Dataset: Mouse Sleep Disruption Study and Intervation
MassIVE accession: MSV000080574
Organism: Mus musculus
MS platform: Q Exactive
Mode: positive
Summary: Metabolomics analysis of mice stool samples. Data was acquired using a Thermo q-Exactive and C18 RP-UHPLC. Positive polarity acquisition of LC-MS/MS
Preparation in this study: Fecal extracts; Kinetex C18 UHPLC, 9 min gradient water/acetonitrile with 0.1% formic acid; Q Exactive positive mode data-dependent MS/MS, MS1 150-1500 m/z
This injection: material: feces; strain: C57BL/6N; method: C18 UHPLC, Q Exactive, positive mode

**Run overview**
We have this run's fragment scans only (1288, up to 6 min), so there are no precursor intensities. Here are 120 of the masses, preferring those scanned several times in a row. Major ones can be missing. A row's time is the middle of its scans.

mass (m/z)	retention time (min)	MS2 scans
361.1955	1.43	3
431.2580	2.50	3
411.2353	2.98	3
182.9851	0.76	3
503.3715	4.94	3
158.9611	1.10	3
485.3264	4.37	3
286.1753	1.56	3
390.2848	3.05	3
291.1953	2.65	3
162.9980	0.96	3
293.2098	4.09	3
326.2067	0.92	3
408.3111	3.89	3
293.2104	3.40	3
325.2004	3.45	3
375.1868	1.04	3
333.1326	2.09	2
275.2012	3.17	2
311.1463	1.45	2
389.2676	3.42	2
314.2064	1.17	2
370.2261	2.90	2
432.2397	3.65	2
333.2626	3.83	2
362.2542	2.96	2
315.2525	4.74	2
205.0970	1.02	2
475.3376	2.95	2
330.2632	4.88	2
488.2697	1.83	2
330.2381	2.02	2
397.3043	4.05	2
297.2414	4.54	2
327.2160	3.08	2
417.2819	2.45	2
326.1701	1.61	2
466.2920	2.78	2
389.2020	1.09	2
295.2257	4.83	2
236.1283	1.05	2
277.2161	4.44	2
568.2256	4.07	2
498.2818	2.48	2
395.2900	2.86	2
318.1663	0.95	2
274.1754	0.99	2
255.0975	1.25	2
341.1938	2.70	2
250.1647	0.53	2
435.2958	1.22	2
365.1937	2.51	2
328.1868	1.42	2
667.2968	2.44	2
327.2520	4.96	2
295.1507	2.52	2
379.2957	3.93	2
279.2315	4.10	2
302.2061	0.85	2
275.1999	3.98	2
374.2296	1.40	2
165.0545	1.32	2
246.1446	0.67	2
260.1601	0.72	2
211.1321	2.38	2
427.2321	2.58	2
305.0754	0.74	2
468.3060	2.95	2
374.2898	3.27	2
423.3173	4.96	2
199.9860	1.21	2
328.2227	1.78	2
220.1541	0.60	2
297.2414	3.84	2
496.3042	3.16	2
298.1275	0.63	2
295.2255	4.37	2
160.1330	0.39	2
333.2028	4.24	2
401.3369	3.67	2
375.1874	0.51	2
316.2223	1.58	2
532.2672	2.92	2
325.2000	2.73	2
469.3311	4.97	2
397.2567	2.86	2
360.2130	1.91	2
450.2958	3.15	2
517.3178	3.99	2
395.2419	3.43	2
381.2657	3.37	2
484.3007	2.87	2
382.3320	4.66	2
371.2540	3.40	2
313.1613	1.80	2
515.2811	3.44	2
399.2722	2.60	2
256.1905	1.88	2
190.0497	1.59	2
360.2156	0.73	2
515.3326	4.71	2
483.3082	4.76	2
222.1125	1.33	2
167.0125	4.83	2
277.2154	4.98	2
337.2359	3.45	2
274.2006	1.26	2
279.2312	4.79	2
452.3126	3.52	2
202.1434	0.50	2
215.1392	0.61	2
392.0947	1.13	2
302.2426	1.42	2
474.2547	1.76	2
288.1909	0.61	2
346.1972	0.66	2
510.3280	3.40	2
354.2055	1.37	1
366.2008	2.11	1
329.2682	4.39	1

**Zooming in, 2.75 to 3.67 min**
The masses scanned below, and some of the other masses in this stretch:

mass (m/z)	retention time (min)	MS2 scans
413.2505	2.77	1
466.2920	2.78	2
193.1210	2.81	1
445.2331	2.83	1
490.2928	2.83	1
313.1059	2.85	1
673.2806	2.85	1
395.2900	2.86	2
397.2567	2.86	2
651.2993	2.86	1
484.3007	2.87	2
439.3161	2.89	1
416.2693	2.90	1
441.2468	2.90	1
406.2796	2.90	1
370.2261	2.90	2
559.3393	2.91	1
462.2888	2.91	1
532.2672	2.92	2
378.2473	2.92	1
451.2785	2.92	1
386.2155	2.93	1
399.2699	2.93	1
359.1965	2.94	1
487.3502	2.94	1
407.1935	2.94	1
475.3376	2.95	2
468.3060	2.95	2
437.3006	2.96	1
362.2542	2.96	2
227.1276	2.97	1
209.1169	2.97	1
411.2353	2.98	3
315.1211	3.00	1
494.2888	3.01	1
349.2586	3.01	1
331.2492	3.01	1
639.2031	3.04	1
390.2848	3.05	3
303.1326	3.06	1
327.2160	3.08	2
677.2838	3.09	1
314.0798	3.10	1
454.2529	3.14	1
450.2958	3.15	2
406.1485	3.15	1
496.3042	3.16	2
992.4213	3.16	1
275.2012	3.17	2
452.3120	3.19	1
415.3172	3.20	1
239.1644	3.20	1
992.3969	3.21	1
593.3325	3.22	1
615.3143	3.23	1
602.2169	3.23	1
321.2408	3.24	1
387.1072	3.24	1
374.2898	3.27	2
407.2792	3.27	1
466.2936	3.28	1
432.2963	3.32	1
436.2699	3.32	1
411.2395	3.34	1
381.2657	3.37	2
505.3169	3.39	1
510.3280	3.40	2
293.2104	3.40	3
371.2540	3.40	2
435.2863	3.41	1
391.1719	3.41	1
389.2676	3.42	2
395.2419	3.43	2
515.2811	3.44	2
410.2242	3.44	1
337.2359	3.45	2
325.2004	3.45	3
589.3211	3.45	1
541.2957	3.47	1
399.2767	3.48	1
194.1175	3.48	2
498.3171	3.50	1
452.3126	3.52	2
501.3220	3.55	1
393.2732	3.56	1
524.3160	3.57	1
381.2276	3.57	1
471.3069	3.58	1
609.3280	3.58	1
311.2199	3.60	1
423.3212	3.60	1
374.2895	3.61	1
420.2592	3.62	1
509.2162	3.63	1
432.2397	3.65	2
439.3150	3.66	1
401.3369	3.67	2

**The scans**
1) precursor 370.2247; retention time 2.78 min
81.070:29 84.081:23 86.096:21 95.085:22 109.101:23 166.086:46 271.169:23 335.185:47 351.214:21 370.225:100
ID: Tentative composition C19H32NO6+. This scan alone may not settle the call. Estimated probability 0.64.
Peak assignments: 370.225 C19H32NO6+ (precursor); 335.185 C19H27O5+ (H2O + NH3 lost); 271.169 C18H23O2+; 166.086 C9H12NO2+; 109.101 C8H13+; 95.085 C7H11+; 81.070 C6H9+

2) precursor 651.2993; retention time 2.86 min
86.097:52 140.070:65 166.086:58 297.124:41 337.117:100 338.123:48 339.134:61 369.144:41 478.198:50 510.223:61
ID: Likely formula C34H42N4O9 ([M+H]+, ion C34H43N4O9+). Estimated probability 0.86.
Peak assignments: 369.144 C20H21N2O5+; 339.134 C19H19N2O4+; 337.117 C19H17N2O4+; 297.124 C17H17N2O3+; 166.086 C9H12NO2+; 140.070 C7H10NO2+; 86.097 C5H12N+

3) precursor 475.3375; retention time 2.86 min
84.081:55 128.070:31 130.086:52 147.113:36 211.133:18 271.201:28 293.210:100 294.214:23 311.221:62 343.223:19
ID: Tentative composition C24H47N2O7+. Estimated probability 0.59.
Peak assignments: 343.223 C17H31N2O5+; 311.221 C18H31O4+; 271.201 C14H27N2O3+; 211.133 C12H19O3+; 147.113 C6H15N2O2+; 130.086 C6H12NO2+; 128.070 C6H10NO2+; 84.081 C5H10N+

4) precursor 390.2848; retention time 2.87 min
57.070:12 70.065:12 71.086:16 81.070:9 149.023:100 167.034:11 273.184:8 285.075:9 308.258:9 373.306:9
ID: Likely formula C20H36O6 ([M+NH4]+, ion C20H40NO6+). This scan alone may not settle the call. Estimated probability 0.71.
Peak assignments: 308.258 C19H34NO2+; 273.184 C18H25O2+; 167.034 C8H7O4+; 149.023 C8H5O3+; 81.070 C6H9+; 71.086 C5H11+; 57.070 C4H9+

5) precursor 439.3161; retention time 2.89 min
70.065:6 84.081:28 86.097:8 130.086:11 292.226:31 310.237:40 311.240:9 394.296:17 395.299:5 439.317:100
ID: Tentative composition C24H43N2O5+. This scan alone may not settle the call. Estimated probability 0.71.
Peak assignments: 439.317 C24H43N2O5+ (precursor); 394.296 C23H40NO4+ (CH3NO lost); 310.237 C18H32NO3+; 292.226 C18H30NO2+; 130.086 C6H12NO2+; 86.097 C5H12N+; 84.081 C5H10N+; 70.065 C4H8N+

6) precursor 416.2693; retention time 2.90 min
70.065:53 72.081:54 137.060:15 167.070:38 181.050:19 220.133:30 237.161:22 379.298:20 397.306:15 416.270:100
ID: Small ions: 72.081 C4H10N+, 70.065 C4H8N+. Often a marker: 70.065 (proline immonium); isomers are possible. No formula scored well. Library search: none.

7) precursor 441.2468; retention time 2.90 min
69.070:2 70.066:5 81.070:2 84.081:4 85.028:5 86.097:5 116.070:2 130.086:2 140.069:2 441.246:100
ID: Tentative composition C24H33N4O4+. This scan alone may not settle the call. Estimated probability 0.61.
Peak assignments: 441.246 C24H33N4O4+ (precursor); 130.086 C6H12NO2+; 116.070 C5H10NO2+; 86.097 C5H12N+; 85.028 C4H5O2+; 84.081 C5H10N+; 81.070 C6H9+; 70.066 C4H8N+; 69.070 C5H9+

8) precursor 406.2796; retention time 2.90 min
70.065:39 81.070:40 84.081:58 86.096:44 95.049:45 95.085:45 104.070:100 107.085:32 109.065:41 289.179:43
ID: Tentative composition C20H40NO7+. Another ion of the same compound would help confirm this. Estimated probability 0.74.
Peak assignments: 289.179 C18H25O3+; 109.065 C7H9O+; 107.085 C8H11+; 95.085 C7H11+; 95.049 C6H7O+; 81.070 C6H9+

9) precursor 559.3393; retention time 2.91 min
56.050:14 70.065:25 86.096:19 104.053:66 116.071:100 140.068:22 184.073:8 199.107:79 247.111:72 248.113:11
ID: Small ions: 116.071 C5H10NO2+, 86.096 C5H12N+, 70.065 C4H8N+, 56.050 C3H6N+. Often a marker: 70.065 (proline immonium); isomers are possible. No formula scored well. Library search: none.

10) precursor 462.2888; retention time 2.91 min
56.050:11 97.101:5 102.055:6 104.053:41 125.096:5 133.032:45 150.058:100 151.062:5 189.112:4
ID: Tentative composition C23H44NO6S+. Estimated probability 0.72.
Peak assignments: 189.112 C9H17O4+; 150.058 C5H12NO2S+; 133.032 C5H9O2S+; 125.096 C8H13O+; 104.053 C4H10NS+; 102.055 C4H8NO2+; 97.101 C7H13+; 56.050 C3H6N+

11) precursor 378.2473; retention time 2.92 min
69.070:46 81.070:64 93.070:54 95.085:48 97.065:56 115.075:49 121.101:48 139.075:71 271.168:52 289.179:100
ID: Ion formula C18H36NO7+; adduct and structure open. Estimated probability 0.98.
Peak assignments: 289.179 C18H25O3+; 139.075 C8H11O2+; 115.075 C6H11O2+; 97.065 C6H9O+; 95.085 C7H11+; 93.070 C7H9+; 81.070 C6H9+; 69.070 C5H9+

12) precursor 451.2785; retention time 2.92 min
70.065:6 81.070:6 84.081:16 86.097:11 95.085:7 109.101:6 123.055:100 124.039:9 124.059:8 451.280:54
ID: Tentative composition C24H39N2O6+. Another ion of the same compound would help confirm this. Estimated probability 0.81.
Peak assignments: 451.280 C24H39N2O6+ (precursor); 124.039 C6H6NO2+; 123.055 C6H7N2O+; 109.101 C8H13+; 95.085 C7H11+; 86.097 C5H12N+; 84.081 C5H10N+; 81.070 C6H9+; 70.065 C4H8N+

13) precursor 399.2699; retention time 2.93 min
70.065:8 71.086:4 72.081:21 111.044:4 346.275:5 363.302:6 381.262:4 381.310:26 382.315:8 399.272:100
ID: Mass differences fit H2O to 381.262. Small ions: 72.081 C4H10N+, 71.086 C5H11+, 70.065 C4H8N+. Often a marker: 70.065 (proline immonium); isomers are possible. No formula scored well. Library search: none.

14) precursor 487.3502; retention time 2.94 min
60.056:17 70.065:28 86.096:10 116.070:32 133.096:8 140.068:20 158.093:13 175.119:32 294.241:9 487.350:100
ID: [M+Na]+ of C27H48N2O4; a weak lead is 1,3-diaminopropane-CA, CC(CCC(=O)NCCCN)C1CCC2C3C(O)CC4CC(O)CCC4(C)C3CC(O)C12C or something close to it. Another ion of the same compound would help confirm this. Estimated probability 0.63.
Peak assignments: 487.350 C27H48N2NaO4+ (precursor); 140.068 C5H11NNaO2+; 133.096 C5H13N2O2+; 116.070 C5H10NO2+; 86.096 C5H12N+; 70.065 C4H8N+

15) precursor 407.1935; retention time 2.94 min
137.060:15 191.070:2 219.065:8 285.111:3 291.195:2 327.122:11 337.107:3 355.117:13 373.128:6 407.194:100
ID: Likely formula C22H28N2O4 ([M+Na]+, ion C22H28N2NaO4+). Another ion of the same compound would help confirm this. Estimated probability 0.88.
Peak assignments: 407.194 C22H28N2NaO4+ (precursor); 219.065 C12H11O4+; 191.070 C11H11O3+; 137.060 C8H9O2+

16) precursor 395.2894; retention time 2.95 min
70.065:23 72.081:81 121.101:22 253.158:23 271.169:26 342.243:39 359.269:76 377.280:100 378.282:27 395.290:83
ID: Likely formula C22H38N2O4 ([M+H]+, ion C22H39N2O4+). Estimated probability 0.87.
Peak assignments: 395.290 C22H39N2O4+ (precursor); 377.280 C22H37N2O3+ (H2O lost); 359.269 C22H35N2O2+ (2 H2O lost); 342.243 C22H32NO2+ (2 H2O + NH3 lost); 72.081 C4H10N+; 70.065 C4H8N+

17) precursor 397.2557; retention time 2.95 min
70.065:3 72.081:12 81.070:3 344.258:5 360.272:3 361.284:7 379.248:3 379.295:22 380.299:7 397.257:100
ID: Mass differences fit H2O to 379.248. Small ions: 81.070 C6H9+, 72.081 C4H10N+, 70.065 C4H8N+. No formula scored well. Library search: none.

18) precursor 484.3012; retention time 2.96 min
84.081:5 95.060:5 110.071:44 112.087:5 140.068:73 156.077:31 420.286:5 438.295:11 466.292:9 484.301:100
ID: Likely formula C24H41N3O7 ([M+H]+, ion C24H42N3O7+). This scan alone may not settle the call. Estimated probability 0.74.
Peak assignments: 484.301 C24H42N3O7+ (precursor); 466.292 C24H40N3O6+ (H2O lost); 438.295 C23H40N3O5+ (CH2O2 lost); 420.286 C23H38N3O4+ (CH2O2 + H2O lost); 156.077 C6H10N3O2+; 112.087 C5H10N3+; 110.071 C5H8N3+; 95.060 C5H7N2+; 84.081 C5H10N+

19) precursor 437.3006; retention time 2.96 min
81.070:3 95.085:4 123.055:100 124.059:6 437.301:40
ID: Ranked ion formulas (unconfirmed): C24H41N2O5+ 0.59. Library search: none.

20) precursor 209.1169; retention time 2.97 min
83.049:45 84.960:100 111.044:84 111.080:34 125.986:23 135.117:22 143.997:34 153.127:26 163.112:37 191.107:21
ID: Ion formula C12H17O3+; adduct and structure open. Possibly formed in the source. Estimated probability 1.00.
Peak assignments: 191.107 C12H15O2+ (H2O lost); 163.112 C11H15O+ (CH2O2 lost); 153.127 C10H17O+ (C2O2 lost); 135.117 C10H15+ (C2H2O3 lost); 111.080 C7H11O+ (C5H6O2 lost); 111.044 C6H7O2+ (C6H10O lost); 83.049 C5H7O+

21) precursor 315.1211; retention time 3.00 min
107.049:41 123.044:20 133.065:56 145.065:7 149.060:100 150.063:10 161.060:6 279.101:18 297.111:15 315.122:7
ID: Ion formula C18H19O5+; adduct and structure open. Estimated probability 1.00.
Peak assignments: 315.122 C18H19O5+ (precursor); 297.111 C18H17O4+ (H2O lost); 279.101 C18H15O3+ (2 H2O lost); 161.060 C10H9O2+; 149.060 C9H9O2+; 145.065 C10H9O+; 133.065 C9H9O+; 123.044 C7H7O2+; 107.049 C7H7O+

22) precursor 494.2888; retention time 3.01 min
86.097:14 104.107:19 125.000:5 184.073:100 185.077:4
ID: Ion formula C23H45NO8P+; adduct and structure open. Estimated probability 0.99. Likely class: Glycerophospholipids.
Peak assignments: 184.073 C5H15NO4P+; 125.000 C2H6O4P+; 104.107 C5H14NO+; 86.097 C5H12N+

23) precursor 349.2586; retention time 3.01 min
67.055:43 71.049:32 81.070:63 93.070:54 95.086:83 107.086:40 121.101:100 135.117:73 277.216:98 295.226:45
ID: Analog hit: FA 18:1;O2 | [M+H]+ | delta +34.0055 | +H2O2. That gives C18H36O6 ([M+H]+). The link is tentative.
Peak assignments: 295.226 C18H31O3+ (3 H2O lost); 135.117 C10H15+; 107.086 C8H11+; 95.086 C7H11+; 93.070 C7H9+; 81.070 C6H9+; 71.049 C4H7O+; 67.055 C5H7+

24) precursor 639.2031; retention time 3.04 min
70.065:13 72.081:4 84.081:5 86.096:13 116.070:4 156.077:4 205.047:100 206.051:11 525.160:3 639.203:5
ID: Small ions: 86.096 C5H12N+, 70.065 C4H8N+. No formula scored well. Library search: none.

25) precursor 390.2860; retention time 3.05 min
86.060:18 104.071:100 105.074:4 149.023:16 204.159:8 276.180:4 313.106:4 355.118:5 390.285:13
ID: Ranked ion formulas (unconfirmed): C20H40NO6+ 0.76. If right, neutral C20H39NO6, [M+H]+. Assuming C20H40NO6+: fragments: 204.159 C10H22NO3+, 149.023 C8H5O3+, 104.071 C4H10NO2+, 86.060 C4H8NO+. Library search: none.

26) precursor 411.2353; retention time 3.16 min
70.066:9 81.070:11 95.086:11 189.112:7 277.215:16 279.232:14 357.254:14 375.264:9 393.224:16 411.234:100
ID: Mass differences fit H2O to 393.224. Small ions: 95.086 C7H11+, 81.070 C6H9+, 70.066 C4H8N+. Often a marker: 70.066 (proline immonium); isomers are possible. No formula scored well. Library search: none.

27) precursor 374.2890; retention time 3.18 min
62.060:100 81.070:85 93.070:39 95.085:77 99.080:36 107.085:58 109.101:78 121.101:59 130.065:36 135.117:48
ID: Ion formula C20H40NO5+; adduct and structure open. Estimated probability 0.99.
Peak assignments: 135.117 C10H15+; 109.101 C8H13+; 107.085 C8H11+; 99.080 C6H11O+; 95.085 C7H11+; 93.070 C7H9+; 81.070 C6H9+

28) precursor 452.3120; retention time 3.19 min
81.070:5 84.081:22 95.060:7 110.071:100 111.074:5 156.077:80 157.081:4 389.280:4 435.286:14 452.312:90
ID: Tentative composition C24H42N3O5+. This scan alone may not settle the call. Estimated probability 0.75.
Peak assignments: 452.312 C24H42N3O5+ (precursor); 435.286 C24H39N2O5+ (NH3 lost); 389.280 C23H37N2O3+ (CH5NO2 lost); 156.077 C6H10N3O2+; 110.071 C5H8N3+; 95.060 C5H7N2+; 84.081 C5H10N+; 81.070 C6H9+

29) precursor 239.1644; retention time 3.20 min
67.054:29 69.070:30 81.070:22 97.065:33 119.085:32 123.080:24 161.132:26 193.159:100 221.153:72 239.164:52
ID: Ion formula C14H23O3+; adduct and structure open. Estimated probability 1.00.
Structure candidates for C14H22O3 [M+H]+, most likely first: 3,4-Dimethyl-5-pentyl-2-furanpropanoic acid, CCCCCc1oc(CCC(=O)O)c(C)c1C: 0.07; none of these: 0.93
Peak assignments: 239.164 C14H23O3+ (precursor); 221.153 C14H21O2+ (H2O lost); 193.159 C13H21O+ (CH2O2 lost); 161.132 C12H17+ (C2H6O3 lost); 123.080 C8H11O+; 119.085 C9H11+; 97.065 C6H9O+; 81.070 C6H9+; 69.070 C5H9+; 67.054 C5H7+

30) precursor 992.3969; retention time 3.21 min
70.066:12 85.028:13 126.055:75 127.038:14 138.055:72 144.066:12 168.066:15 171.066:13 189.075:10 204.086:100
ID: Tentative composition C38H66N5O25+. Estimated probability 0.62.
Peak assignments: 189.075 C8H13O5+; 168.066 C8H10NO3+; 144.066 C6H10NO3+; 138.055 C7H8NO2+; 127.038 C6H7O3+; 126.055 C6H8NO2+; 85.028 C4H5O2+; 70.066 C4H8N+

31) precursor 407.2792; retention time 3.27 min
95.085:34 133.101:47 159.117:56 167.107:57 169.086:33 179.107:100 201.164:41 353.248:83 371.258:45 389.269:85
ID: Likely formula C24H38O5 ([M+H]+, ion C24H39O5+). Estimated probability 0.98. Likely class: Steroids and steroid derivatives.
Peak assignments: 389.269 C24H37O4+ (H2O lost); 371.258 C24H35O3+ (2 H2O lost); 353.248 C24H33O2+ (3 H2O lost); 201.164 C15H21+; 179.107 C11H15O2+; 169.086 C9H13O3+; 167.107 C10H15O2+; 159.117 C12H15+; 133.101 C10H13+; 95.085 C7H11+

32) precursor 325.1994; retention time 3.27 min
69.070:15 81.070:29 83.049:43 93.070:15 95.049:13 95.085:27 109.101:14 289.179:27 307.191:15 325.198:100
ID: Ion formula C18H29O5+; adduct and structure open. Estimated probability 1.00.
Peak assignments: 325.198 C18H29O5+ (precursor); 307.191 C18H27O4+ (H2O lost); 289.179 C18H25O3+ (2 H2O lost); 109.101 C8H13+; 95.085 C7H11+; 95.049 C6H7O+; 93.070 C7H9+; 83.049 C5H7O+; 81.070 C6H9+; 69.070 C5H9+

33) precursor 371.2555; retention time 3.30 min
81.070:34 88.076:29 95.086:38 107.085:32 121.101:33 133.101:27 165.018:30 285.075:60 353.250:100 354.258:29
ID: Small ions: 133.101 C10H13+, 107.085 C8H11+, 95.086 C7H11+, 88.076 C4H10NO+, 81.070 C6H9+. No formula scored well. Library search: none.

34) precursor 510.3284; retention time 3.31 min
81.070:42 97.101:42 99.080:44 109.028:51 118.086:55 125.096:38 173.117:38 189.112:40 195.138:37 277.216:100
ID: Tentative composition C24H48NO10+. This scan alone may not settle the call. Estimated probability 0.63.
Peak assignments: 277.216 C18H29O2+; 195.138 C12H19O2+; 189.112 C9H17O4+; 173.117 C9H17O3+; 125.096 C8H13O+; 109.028 C6H5O2+; 99.080 C6H11O+; 97.101 C7H13+; 81.070 C6H9+

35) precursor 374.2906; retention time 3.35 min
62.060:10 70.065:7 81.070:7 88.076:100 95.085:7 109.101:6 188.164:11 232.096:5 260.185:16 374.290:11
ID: Likely formula C20H39NO5 ([M+H]+, ion C20H40NO5+). This scan alone may not settle the call. Estimated probability 0.75.
Peak assignments: 374.290 C20H40NO5+ (precursor); 260.185 C13H26NO4+; 188.164 C10H22NO2+; 109.101 C8H13+; 95.085 C7H11+; 88.076 C4H10NO+; 81.070 C6H9+; 70.065 C4H8N+; 62.060 C2H8NO+

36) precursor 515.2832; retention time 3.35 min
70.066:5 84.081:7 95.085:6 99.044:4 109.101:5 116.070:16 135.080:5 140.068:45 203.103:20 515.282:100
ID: Small ions: 116.070 C5H10NO2+, 109.101 C8H13+, 95.085 C7H11+, 84.081 C5H10N+, 70.066 C4H8N+. No formula scored well. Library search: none.

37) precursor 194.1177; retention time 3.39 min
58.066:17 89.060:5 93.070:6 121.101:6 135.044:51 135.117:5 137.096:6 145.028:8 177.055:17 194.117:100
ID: Tentative composition C11H16NO2+. Estimated probability 0.79.
Structure candidates for C11H16NO2 [M]+, most likely first: (4-carboxyphenyl)methyl-trimethylazanium, C[N+](C)(C)Cc1ccc(C(=O)O)cc1: 0.16; none of these: 0.84
Peak assignments: 194.117 C11H16NO2+ (precursor); 137.096 C9H13O+ (C2H3NO lost); 135.117 C10H15+ (CHNO2 lost); 135.044 C8H7O2+ (C3H9N lost); 93.070 C7H9+; 58.066 C3H8N+

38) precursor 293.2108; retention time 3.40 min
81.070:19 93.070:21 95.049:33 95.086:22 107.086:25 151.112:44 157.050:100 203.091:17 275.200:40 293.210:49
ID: Likely formula C18H28O3 ([M+H]+, ion C18H29O3+). This scan alone may not settle the call. Estimated probability 0.76.
Peak assignments: 293.210 C18H29O3+ (precursor); 275.200 C18H27O2+ (H2O lost); 151.112 C10H15O+; 107.086 C8H11+; 95.086 C7H11+; 95.049 C6H7O+; 93.070 C7H9+; 81.070 C6H9+

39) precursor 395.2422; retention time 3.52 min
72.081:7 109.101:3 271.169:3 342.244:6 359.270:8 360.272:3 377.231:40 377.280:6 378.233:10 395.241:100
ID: Likely formula C20H36O6 ([M+Na]+, ion C20H36NaO6+). This scan alone may not settle the call. Estimated probability 0.72.
Peak assignments: 395.241 C20H36NaO6+ (precursor); 377.231 C20H34NaO5+ (H2O lost); 271.169 C18H23O2+; 109.101 C8H13+

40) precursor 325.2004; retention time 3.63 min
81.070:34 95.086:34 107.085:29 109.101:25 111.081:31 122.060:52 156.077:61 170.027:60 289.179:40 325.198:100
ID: Tentative composition C18H29O5+. This scan alone may not settle the call. Estimated probability 0.87.
Peak assignments: 325.198 C18H29O5+ (precursor); 289.179 C18H25O3+ (2 H2O lost); 111.081 C7H11O+; 109.101 C8H13+; 107.085 C8H11+; 95.086 C7H11+; 81.070 C6H9+

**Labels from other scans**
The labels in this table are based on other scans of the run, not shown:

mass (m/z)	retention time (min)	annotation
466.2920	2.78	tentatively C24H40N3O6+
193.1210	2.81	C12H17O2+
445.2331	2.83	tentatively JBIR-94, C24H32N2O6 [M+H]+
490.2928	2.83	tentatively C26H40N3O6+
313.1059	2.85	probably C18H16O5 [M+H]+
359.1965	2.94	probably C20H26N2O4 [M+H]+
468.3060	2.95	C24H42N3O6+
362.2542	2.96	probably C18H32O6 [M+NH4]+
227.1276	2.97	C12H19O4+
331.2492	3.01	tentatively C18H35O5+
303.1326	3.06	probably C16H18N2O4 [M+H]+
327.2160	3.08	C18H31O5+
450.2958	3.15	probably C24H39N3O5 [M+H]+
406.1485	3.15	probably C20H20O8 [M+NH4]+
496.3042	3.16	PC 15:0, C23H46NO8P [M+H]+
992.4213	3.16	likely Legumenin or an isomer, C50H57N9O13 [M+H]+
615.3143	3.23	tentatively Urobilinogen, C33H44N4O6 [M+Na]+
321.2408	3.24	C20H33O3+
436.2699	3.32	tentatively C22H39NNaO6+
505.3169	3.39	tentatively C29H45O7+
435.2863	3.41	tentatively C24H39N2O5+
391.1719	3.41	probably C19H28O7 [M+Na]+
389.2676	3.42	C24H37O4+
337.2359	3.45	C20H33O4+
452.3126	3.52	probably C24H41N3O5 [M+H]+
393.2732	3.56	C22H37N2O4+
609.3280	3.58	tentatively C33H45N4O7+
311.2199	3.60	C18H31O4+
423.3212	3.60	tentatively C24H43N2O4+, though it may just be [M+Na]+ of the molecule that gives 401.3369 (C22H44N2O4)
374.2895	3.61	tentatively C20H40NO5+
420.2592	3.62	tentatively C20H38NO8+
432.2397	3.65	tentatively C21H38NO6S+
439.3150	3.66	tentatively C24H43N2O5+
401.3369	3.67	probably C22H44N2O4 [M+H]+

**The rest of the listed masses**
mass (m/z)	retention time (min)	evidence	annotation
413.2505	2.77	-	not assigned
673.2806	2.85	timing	probably [M+Na]+ of the molecule that gives 651.2993 (C34H42N4O9)
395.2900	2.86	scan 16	probably C22H38N2O4 [M+H]+
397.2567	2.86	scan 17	not assigned
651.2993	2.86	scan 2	probably C34H42N4O9 [M+H]+
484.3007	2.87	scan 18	probably C24H41N3O7 [M+H]+
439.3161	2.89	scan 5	tentatively C24H43N2O5+
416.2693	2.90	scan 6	not assigned
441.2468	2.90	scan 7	tentatively C24H33N4O4+
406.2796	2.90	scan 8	tentatively C20H40NO7+
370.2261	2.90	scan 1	tentatively C19H32NO6+
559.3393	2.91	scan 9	not assigned
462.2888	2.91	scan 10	tentatively C23H44NO6S+
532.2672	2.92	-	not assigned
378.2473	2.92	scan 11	C18H36NO7+
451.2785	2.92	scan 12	tentatively C24H39N2O6+
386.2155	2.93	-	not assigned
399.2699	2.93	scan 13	not assigned
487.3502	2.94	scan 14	tentatively 1,3-diaminopropane-CA or an isomer, C27H48N2O4 [M+Na]+
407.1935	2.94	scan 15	probably C22H28N2O4 [M+Na]+
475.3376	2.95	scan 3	tentatively C24H47N2O7+
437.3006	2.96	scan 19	not assigned
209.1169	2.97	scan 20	C12H17O3+
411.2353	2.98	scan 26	not assigned
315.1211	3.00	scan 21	C18H19O5+
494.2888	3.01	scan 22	C23H45NO8P+
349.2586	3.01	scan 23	probably C18H36O6 [M+H]+
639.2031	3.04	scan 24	not assigned
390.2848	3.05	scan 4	probably C20H36O6 [M+NH4]+
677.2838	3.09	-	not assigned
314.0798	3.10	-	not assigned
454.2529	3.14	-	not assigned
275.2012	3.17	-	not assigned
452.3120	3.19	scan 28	tentatively C24H42N3O5+
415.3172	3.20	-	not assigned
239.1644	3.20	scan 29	C14H23O3+
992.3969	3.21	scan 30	tentatively C38H66N5O25+
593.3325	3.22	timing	probably [M+H]+ of the molecule that gives 615.3143 (tentatively Urobilinogen)
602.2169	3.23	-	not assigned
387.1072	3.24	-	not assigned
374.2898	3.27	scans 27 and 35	probably C20H39NO5 [M+H]+
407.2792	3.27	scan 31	probably C24H38O5 [M+H]+
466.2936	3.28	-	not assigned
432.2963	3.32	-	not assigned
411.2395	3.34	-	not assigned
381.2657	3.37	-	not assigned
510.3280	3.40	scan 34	tentatively C24H48NO10+
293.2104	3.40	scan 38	probably C18H28O3 [M+H]+
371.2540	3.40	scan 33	not assigned
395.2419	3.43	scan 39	probably C20H36O6 [M+Na]+
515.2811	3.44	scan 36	not assigned
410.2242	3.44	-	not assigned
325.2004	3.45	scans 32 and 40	C18H29O5+
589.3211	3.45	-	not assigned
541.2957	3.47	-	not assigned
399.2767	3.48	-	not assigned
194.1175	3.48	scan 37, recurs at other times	tentatively C11H16NO2+ (perhaps background, or a peak's tail)
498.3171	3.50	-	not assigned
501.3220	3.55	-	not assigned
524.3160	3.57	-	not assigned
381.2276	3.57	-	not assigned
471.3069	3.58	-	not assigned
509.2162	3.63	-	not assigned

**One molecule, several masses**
- At 2.86 min, 2 masses probably come from one molecule, C34H42N4O9: 651.2993 [M+H]+ and 673.2806 [M+Na]+.
- At 3.23 min, 2 masses probably come from one molecule, tentatively Urobilinogen (C33H44N4O6): 615.3143 [M+Na]+ and 593.3325 [M+H]+.